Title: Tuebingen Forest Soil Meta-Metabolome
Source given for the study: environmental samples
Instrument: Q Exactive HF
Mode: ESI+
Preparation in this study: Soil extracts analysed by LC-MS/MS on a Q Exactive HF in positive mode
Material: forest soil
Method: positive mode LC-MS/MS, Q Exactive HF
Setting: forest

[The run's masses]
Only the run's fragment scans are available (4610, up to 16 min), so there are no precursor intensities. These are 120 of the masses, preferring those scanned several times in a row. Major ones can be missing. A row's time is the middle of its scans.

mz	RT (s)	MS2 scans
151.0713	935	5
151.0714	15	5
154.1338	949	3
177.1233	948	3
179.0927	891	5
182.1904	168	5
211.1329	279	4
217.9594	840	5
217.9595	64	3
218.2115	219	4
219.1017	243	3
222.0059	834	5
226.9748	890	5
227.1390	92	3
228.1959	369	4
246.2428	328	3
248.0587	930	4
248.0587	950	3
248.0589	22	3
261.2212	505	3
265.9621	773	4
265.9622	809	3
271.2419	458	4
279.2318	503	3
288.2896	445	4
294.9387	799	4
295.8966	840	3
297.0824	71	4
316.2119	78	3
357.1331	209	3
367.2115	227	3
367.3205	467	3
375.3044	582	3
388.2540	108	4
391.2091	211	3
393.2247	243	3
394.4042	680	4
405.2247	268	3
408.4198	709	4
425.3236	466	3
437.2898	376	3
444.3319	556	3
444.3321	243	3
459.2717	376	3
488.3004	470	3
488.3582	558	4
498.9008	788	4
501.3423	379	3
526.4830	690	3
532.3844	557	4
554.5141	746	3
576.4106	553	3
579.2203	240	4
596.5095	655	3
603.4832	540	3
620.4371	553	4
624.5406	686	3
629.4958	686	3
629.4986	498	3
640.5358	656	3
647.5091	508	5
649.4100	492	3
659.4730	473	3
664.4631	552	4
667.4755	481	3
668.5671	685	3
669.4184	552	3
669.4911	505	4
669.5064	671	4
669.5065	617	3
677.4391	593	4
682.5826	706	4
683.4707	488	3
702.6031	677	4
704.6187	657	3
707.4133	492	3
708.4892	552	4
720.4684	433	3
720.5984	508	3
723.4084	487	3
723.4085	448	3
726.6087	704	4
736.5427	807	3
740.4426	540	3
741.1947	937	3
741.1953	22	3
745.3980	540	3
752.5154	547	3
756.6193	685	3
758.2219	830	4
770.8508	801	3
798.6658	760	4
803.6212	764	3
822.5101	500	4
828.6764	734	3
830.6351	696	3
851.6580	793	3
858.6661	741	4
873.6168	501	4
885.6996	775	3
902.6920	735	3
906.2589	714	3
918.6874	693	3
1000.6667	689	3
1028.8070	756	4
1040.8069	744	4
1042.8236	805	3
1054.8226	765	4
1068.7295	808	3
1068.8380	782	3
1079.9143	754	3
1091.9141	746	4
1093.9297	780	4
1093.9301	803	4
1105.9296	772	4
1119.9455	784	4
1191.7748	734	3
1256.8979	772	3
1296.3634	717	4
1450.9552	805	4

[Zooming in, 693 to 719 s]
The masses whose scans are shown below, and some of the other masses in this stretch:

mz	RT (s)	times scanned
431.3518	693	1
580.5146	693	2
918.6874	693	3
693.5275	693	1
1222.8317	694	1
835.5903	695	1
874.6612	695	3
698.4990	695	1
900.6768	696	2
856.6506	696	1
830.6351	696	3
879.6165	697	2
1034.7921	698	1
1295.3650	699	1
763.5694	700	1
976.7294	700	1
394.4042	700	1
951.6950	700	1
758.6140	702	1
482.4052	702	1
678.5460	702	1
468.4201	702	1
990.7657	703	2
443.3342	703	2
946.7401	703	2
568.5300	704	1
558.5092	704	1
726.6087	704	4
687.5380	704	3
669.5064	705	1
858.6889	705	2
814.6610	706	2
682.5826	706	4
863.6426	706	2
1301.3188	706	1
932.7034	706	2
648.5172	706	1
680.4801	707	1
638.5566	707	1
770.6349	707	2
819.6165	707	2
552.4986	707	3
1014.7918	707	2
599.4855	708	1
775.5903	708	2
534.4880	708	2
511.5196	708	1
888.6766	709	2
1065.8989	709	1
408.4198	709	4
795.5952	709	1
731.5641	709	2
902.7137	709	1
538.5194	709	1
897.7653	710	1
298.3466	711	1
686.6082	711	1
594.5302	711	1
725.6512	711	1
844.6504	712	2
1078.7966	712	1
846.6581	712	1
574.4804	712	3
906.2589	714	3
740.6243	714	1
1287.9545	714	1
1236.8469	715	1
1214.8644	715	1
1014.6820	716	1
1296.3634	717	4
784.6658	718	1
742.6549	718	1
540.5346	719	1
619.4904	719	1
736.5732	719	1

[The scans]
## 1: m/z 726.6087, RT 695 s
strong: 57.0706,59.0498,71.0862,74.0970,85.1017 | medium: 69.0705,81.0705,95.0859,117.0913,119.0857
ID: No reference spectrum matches. No formula scored well. Fragments with one fitting formula: 119.0857 C9H11+, 117.0913 C6H13O2+, 95.0859 C7H11+, 85.1017 C6H13+.

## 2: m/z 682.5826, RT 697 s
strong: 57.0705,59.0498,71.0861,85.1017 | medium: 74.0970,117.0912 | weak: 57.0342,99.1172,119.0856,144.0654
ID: Composition C37H80NO9+; not identified further. Class: Organooxygen compounds.
Annotated peaks: 119.0856 C9H11+; 117.0912 C6H13O2+; 99.1172 C7H15+; 85.1017 C6H13+; 71.0861 C5H11+; 59.0498 C3H7O+; 57.0705 C4H9+; 57.0342 C3H5O+

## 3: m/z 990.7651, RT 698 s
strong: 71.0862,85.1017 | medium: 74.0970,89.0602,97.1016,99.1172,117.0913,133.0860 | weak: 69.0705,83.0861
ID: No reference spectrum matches. No formula scored well. Fragments with one fitting formula: 117.0913 C6H13O2+, 99.1172 C7H15+, 97.1016 C7H13+, 89.0602 C4H9O2+, 85.1017 C6H13+, 83.0861 C6H11+. Commonly read as 89.0602 (polyethylene glycol unit), though other structures fit.

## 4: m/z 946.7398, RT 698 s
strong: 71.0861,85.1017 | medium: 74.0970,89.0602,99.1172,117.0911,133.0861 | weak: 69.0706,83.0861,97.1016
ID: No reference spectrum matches. No formula scored well. Fragments with one fitting formula: 117.0911 C6H13O2+, 99.1172 C7H15+, 97.1016 C7H13+, 89.0602 C4H9O2+, 85.1017 C6H13+, 83.0861 C6H11+. Commonly read as 89.0602 (polyethylene glycol unit), though other structures fit.

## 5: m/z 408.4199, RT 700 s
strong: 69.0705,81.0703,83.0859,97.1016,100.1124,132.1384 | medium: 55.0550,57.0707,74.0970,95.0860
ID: Best ion formula, uncertain: C27H54NO+.
Annotated peaks: 132.1384 C7H18NO+; 100.1124 C6H14N+; 97.1016 C7H13+; 95.0860 C7H11+; 83.0859 C6H11+; 81.0703 C6H9+; 74.0970 C4H12N+; 69.0705 C5H9+; 57.0707 C4H9+; 55.0550 C4H7+

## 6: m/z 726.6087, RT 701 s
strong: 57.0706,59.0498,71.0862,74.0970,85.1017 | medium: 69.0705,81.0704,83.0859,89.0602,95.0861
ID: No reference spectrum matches. No formula scored well. Fragments with one fitting formula: 95.0861 C7H11+, 89.0602 C4H9O2+, 85.1017 C6H13+, 83.0859 C6H11+, 81.0704 C6H9+.

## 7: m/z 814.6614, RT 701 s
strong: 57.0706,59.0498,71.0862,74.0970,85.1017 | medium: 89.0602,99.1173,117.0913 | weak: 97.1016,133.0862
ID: Best ion formula, uncertain: C43H92NO12+. This spectrum alone may not be enough to confirm it.
Annotated peaks: 117.0913 C6H13O2+; 99.1173 C7H15+; 97.1016 C7H13+; 85.1017 C6H13+; 71.0862 C5H11+; 59.0498 C3H7O+; 57.0706 C4H9+

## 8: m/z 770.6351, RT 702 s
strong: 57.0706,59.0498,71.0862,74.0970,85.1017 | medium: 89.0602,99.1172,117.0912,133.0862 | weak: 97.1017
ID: Best ion formula, uncertain: C41H88NO11+.
Annotated peaks: 117.0912 C6H13O2+; 99.1172 C7H15+; 97.1017 C7H13+; 85.1017 C6H13+; 71.0862 C5H11+; 59.0498 C3H7O+; 57.0706 C4H9+

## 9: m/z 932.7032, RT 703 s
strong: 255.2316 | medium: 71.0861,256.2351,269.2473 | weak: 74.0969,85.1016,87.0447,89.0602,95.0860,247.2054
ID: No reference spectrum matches. No formula scored well. Fragments with one fitting formula: 89.0602 C4H9O2+, 85.1016 C6H13+, 74.0969 C4H12N+.

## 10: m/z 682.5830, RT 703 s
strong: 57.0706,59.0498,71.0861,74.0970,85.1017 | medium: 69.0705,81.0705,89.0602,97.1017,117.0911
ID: Composition C37H80NO9+; not identified further. Class: Organooxygen compounds.
Annotated peaks: 117.0911 C6H13O2+; 97.1017 C7H13+; 85.1017 C6H13+; 81.0705 C6H9+; 71.0861 C5H11+; 69.0705 C5H9+; 59.0498 C3H7O+; 57.0706 C4H9+

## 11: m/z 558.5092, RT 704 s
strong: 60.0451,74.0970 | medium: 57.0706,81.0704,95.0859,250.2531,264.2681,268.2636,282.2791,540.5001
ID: C33H68NO5+; most likely C33H67NO5 as [M+H]+. No structure assigned. Class: Sphingolipids.
Annotated peaks: 540.5001 C33H66NO4+ (loss of H2O); 282.2791 C18H36NO+; 268.2636 C17H34NO+; 264.2681 C18H34N+; 250.2531 C17H32N+; 95.0859 C7H11+; 81.0704 C6H9+; 74.0970 C4H12N+; 60.0451 C2H6NO+; 57.0706 C4H9+

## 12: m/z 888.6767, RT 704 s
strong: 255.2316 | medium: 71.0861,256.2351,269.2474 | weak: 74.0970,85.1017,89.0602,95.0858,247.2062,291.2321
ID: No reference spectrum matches. No formula scored well. Fragments with one fitting formula: 89.0602 C4H9O2+, 85.1017 C6H13+.

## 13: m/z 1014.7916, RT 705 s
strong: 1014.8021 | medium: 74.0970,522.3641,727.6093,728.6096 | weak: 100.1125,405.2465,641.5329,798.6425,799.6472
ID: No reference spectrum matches. No formula scored well. Fragments with one fitting formula: 100.1125 C6H14N+.

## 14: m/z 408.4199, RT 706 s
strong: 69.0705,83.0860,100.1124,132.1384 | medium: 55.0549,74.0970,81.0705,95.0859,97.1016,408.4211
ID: Best ion formula, uncertain: C27H54NO+.
Annotated peaks: 408.4211 precursor; 132.1384 C7H18NO+; 100.1124 C6H14N+; 97.1016 C7H13+; 95.0859 C7H11+; 83.0860 C6H11+; 81.0705 C6H9+; 74.0970 C4H12N+; 69.0705 C5H9+; 55.0549 C4H7+

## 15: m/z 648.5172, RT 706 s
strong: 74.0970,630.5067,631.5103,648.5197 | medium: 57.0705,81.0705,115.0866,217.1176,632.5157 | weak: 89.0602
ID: Best ion formula, uncertain: C37H71NNaO6+.
Annotated peaks: 648.5197 precursor; 630.5067 C37H69NNaO5+ (loss of H2O); 81.0705 C6H9+; 74.0970 C4H12N+; 57.0705 C4H9+

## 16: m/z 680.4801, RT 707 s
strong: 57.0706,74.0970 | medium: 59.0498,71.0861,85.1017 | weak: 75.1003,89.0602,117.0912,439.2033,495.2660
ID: Best ion formula, uncertain: C42H67NO4P+. This spectrum alone may not be enough to confirm it.
Annotated peaks: 495.2660 C30H40O4P+; 85.1017 C6H13+; 71.0861 C5H11+; 59.0498 C3H7O+; 57.0706 C4H9+

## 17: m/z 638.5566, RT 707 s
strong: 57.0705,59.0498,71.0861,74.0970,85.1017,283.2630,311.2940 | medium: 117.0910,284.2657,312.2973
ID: Composition C35H76NO8+; not identified further. Class: Organooxygen compounds.
Annotated peaks: 311.2940 C20H39O2+; 283.2630 C18H35O2+; 117.0910 C6H13O2+; 85.1017 C6H13+; 71.0861 C5H11+; 59.0498 C3H7O+; 57.0705 C4H9+

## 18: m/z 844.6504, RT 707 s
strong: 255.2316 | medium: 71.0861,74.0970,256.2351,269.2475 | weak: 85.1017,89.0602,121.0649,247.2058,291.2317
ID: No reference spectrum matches. No formula scored well. Fragments with one fitting formula: 89.0602 C4H9O2+, 85.1017 C6H13+.

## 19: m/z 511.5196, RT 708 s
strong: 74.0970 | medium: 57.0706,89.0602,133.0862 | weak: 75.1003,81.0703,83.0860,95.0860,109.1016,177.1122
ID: Best ion formula, uncertain: C32H67N2O2+.
Annotated peaks: 74.0970 C4H12N+; 57.0706 C4H9+

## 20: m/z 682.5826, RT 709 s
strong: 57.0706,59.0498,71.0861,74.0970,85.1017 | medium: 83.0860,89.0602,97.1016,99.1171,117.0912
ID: Composition C37H80NO9+; not identified further.
Annotated peaks: 117.0912 C6H13O2+; 99.1171 C7H15+; 97.1016 C7H13+; 85.1017 C6H13+; 83.0860 C6H11+; 71.0861 C5H11+; 59.0498 C3H7O+; 57.0706 C4H9+

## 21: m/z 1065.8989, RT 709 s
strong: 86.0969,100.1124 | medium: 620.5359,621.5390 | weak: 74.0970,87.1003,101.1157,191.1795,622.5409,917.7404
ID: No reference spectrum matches. No formula scored well. Fragments with one fitting formula: 100.1124 C6H14N+, 86.0969 C5H12N+. Commonly read as 86.0969 (leucine or isoleucine immonium), though other structures fit.

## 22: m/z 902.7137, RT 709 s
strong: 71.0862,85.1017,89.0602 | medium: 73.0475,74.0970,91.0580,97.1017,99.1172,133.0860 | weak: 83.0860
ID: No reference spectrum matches. No formula scored well. Fragments with one fitting formula: 99.1172 C7H15+, 97.1017 C7H13+, 89.0602 C4H9O2+, 85.1017 C6H13+, 83.0860 C6H11+, 74.0970 C4H12N+. Commonly read as 89.0602 (polyethylene glycol unit), though other structures fit.

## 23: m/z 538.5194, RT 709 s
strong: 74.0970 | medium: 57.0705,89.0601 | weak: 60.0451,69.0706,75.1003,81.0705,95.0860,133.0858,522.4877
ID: Best ion formula, uncertain: C34H68NO3+.
Annotated peaks: 522.4877 C33H64NO3+ (loss of CH4); 74.0970 C4H12N+; 57.0705 C4H9+

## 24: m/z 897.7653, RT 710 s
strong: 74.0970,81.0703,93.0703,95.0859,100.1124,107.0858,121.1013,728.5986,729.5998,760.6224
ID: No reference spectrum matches. No formula scored well. Fragments with one fitting formula: 107.0858 C8H11+, 100.1124 C6H14N+, 95.0859 C7H11+, 93.0703 C7H9+, 81.0703 C6H9+.

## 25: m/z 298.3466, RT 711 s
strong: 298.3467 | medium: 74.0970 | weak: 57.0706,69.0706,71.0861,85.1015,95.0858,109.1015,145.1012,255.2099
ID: Composition C20H44N+; not identified further. Class: Organonitrogen compounds.
Annotated peaks: 298.3467 precursor; 85.1015 C6H13+; 74.0970 C4H12N+; 71.0861 C5H11+; 69.0706 C5H9+; 57.0706 C4H9+

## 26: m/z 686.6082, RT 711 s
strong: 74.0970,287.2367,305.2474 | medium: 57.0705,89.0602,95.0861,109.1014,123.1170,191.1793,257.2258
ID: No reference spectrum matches. No formula scored well. Fragments with one fitting formula: 109.1014 C8H13+, 95.0861 C7H11+, 89.0602 C4H9O2+.

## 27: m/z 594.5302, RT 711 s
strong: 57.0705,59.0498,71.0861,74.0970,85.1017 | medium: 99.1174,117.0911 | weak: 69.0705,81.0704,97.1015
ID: Composition C33H72NO7+; not identified further. Class: Organooxygen compounds.
Annotated peaks: 117.0911 C6H13O2+; 99.1174 C7H15+; 97.1015 C7H13+; 85.1017 C6H13+; 81.0704 C6H9+; 71.0861 C5H11+; 69.0705 C5H9+; 59.0498 C3H7O+; 57.0705 C4H9+

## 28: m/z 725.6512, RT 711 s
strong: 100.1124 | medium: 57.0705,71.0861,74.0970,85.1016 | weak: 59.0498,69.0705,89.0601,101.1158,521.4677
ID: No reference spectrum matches. No formula scored well. Fragments with one fitting formula: 100.1124 C6H14N+, 89.0601 C4H9O2+, 85.1016 C6H13+, 74.0970 C4H12N+.

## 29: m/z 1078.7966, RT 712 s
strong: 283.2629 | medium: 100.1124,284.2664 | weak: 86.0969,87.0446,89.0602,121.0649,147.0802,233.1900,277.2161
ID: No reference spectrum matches. No formula scored well. Fragments with one fitting formula: 121.0649 C8H9O+, 100.1124 C6H14N+, 89.0602 C4H9O2+, 87.0446 C4H7O2+, 86.0969 C5H12N+.

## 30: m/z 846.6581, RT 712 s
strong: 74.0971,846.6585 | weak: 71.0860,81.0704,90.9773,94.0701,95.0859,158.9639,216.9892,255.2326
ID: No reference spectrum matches. No formula scored well. Fragments with one fitting formula: 95.0859 C7H11+, 81.0704 C6H9+, 71.0860 C5H11+.

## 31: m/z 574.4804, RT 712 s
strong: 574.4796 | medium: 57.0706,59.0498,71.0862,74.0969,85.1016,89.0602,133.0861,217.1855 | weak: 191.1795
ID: C34H65NNaO4+; most likely C34H65NO4 as [M+Na]+. No structure assigned. This ion alone may not settle the call.
Annotated peaks: 574.4796 precursor; 191.1795 C14H23+; 85.1016 C6H13+; 74.0969 C4H12N+; 71.0862 C5H11+; 59.0498 C3H7O+; 57.0706 C4H9+

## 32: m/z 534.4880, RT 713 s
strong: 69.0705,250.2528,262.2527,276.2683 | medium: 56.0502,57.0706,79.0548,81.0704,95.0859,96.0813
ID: Best ion formula, uncertain: C34H64NO3+.
Annotated peaks: 276.2683 C19H34N+; 262.2527 C18H32N+; 250.2528 C17H32N+; 96.0813 C6H10N+; 95.0859 C7H11+; 81.0704 C6H9+; 79.0548 C6H7+; 69.0705 C5H9+; 57.0706 C4H9+; 56.0502 C3H6N+

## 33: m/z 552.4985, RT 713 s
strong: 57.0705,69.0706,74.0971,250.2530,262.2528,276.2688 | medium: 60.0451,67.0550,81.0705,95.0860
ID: Comes out with scan 31, and the two masses fit one molecule, C34H65NO4, as [M+Na]+ there and [M+H]+ here. The ion is then C34H66NO4+.
Annotated peaks: 276.2688 C19H34N+; 262.2528 C18H32N+; 250.2530 C17H32N+; 95.0860 C7H11+; 81.0705 C6H9+; 74.0971 C4H12N+; 69.0706 C5H9+; 67.0550 C5H7+; 60.0451 C2H6NO+; 57.0705 C4H9+

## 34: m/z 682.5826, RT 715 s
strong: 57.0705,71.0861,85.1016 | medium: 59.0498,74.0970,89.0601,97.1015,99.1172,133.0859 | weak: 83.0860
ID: C37H80NO9+; most likely C37H76O9 as [M+NH4]+. No structure assigned. Class: Organooxygen compounds.
Candidates for C37H76O9 [M+NH4]+, with the chance of each: 0.13 CCCCCCCCCCCCCOCC(C)OCC(C)OCC(C)OCC(C)OCC(C)OCC(C)OCC(C)OCC(C)O (in silico); 0.06 CCCCCCCCCCCCCCCOCC(C)OCC(C)OCC(C)OCC(C)OCC(C)OCC(C)OCCOCCO; 0.81 something else
Annotated peaks: 99.1172 C7H15+; 97.1015 C7H13+; 85.1016 C6H13+; 83.0860 C6H11+; 71.0861 C5H11+; 59.0498 C3H7O+; 57.0705 C4H9+

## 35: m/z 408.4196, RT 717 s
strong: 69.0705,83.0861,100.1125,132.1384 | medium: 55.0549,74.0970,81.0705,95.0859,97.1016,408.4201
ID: Best ion formula, uncertain: C27H54NO+.
Annotated peaks: 408.4201 precursor; 132.1384 C7H18NO+; 100.1125 C6H14N+; 97.1016 C7H13+; 95.0859 C7H11+; 83.0861 C6H11+; 81.0705 C6H9+; 74.0970 C4H12N+; 69.0705 C5H9+; 55.0549 C4H7+

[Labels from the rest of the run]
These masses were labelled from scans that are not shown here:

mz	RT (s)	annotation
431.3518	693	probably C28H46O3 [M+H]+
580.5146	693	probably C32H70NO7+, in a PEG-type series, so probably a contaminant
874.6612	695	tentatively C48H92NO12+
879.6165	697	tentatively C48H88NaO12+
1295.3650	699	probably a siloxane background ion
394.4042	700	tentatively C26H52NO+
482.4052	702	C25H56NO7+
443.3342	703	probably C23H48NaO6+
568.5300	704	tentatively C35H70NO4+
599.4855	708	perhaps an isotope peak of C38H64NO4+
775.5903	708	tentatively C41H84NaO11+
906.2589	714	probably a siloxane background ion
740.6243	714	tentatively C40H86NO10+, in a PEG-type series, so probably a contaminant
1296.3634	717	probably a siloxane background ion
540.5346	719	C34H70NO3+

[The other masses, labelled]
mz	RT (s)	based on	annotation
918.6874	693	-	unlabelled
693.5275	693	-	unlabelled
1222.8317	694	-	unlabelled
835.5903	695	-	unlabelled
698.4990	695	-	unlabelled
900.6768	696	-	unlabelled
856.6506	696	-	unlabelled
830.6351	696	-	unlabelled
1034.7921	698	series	probably an ethoxylated polymer, in a series with steps of C2H4O
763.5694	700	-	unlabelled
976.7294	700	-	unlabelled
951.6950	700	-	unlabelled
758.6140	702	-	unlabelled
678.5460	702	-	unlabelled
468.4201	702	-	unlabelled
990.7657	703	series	probably an ethoxylated polymer, in a series with steps of C2H4O
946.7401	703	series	probably an ethoxylated polymer, in a series with steps of C2H4O
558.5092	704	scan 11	probably C33H67NO5 [M+H]+
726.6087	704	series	probably an ethoxylated polymer, in a series with steps of C2H4O
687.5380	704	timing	probably [M+Na]+ of the molecule that gives 682.5826 (C37H76O9), in a PEG-type series, so probably a contaminant
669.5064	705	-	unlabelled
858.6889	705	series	probably an ethoxylated polymer, in a series with steps of C2H4O
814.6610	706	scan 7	tentatively C43H92NO12+, in a PEG-type series, so probably a contaminant
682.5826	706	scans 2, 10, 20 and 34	probably C37H76O9 [M+NH4]+, in a PEG-type series, so probably a contaminant
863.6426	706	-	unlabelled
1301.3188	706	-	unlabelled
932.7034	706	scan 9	unlabelled
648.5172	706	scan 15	tentatively C37H71NNaO6+
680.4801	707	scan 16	tentatively C42H67NO4P+
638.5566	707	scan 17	C35H76NO8+
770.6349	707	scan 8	tentatively C41H88NO11+, in a PEG-type series, so probably a contaminant
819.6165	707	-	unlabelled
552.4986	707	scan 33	probably C34H65NO4 [M+H]+
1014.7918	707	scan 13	unlabelled
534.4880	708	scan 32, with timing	probably [M+H-H2O]+ of the molecule that gives 552.4986 (C34H65NO4)
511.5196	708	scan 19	tentatively C32H67N2O2+
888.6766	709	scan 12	unlabelled
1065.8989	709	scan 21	unlabelled
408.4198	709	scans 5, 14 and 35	tentatively C27H54NO+
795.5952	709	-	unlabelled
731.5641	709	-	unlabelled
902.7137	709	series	probably an ethoxylated polymer, in a series with steps of C2H4O
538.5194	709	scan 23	tentatively C34H68NO3+
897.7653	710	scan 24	unlabelled
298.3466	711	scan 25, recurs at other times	C20H44N+ (perhaps background, or a peak's tail)
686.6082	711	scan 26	unlabelled
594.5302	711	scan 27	C33H72NO7+
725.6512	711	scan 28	unlabelled
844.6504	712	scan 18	unlabelled
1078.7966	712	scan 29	unlabelled
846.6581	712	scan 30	unlabelled
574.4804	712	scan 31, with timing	probably [M+Na]+ of the molecule that gives 552.4986 (C34H65NO4)
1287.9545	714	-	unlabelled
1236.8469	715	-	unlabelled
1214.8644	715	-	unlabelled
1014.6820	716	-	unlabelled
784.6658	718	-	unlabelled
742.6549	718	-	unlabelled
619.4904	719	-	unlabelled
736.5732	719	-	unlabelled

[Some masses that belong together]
- At 706 s, 2 masses probably come from one molecule, C37H76O9, in a PEG-type series, so probably a contaminant: 682.5826 [M+NH4]+ and 687.5380 [M+Na]+.
- At 707 s, 3 masses probably come from one molecule, C34H65NO4: 552.4986 [M+H]+, 574.4804 [M+Na]+ and 534.4880 [M+H-H2O]+.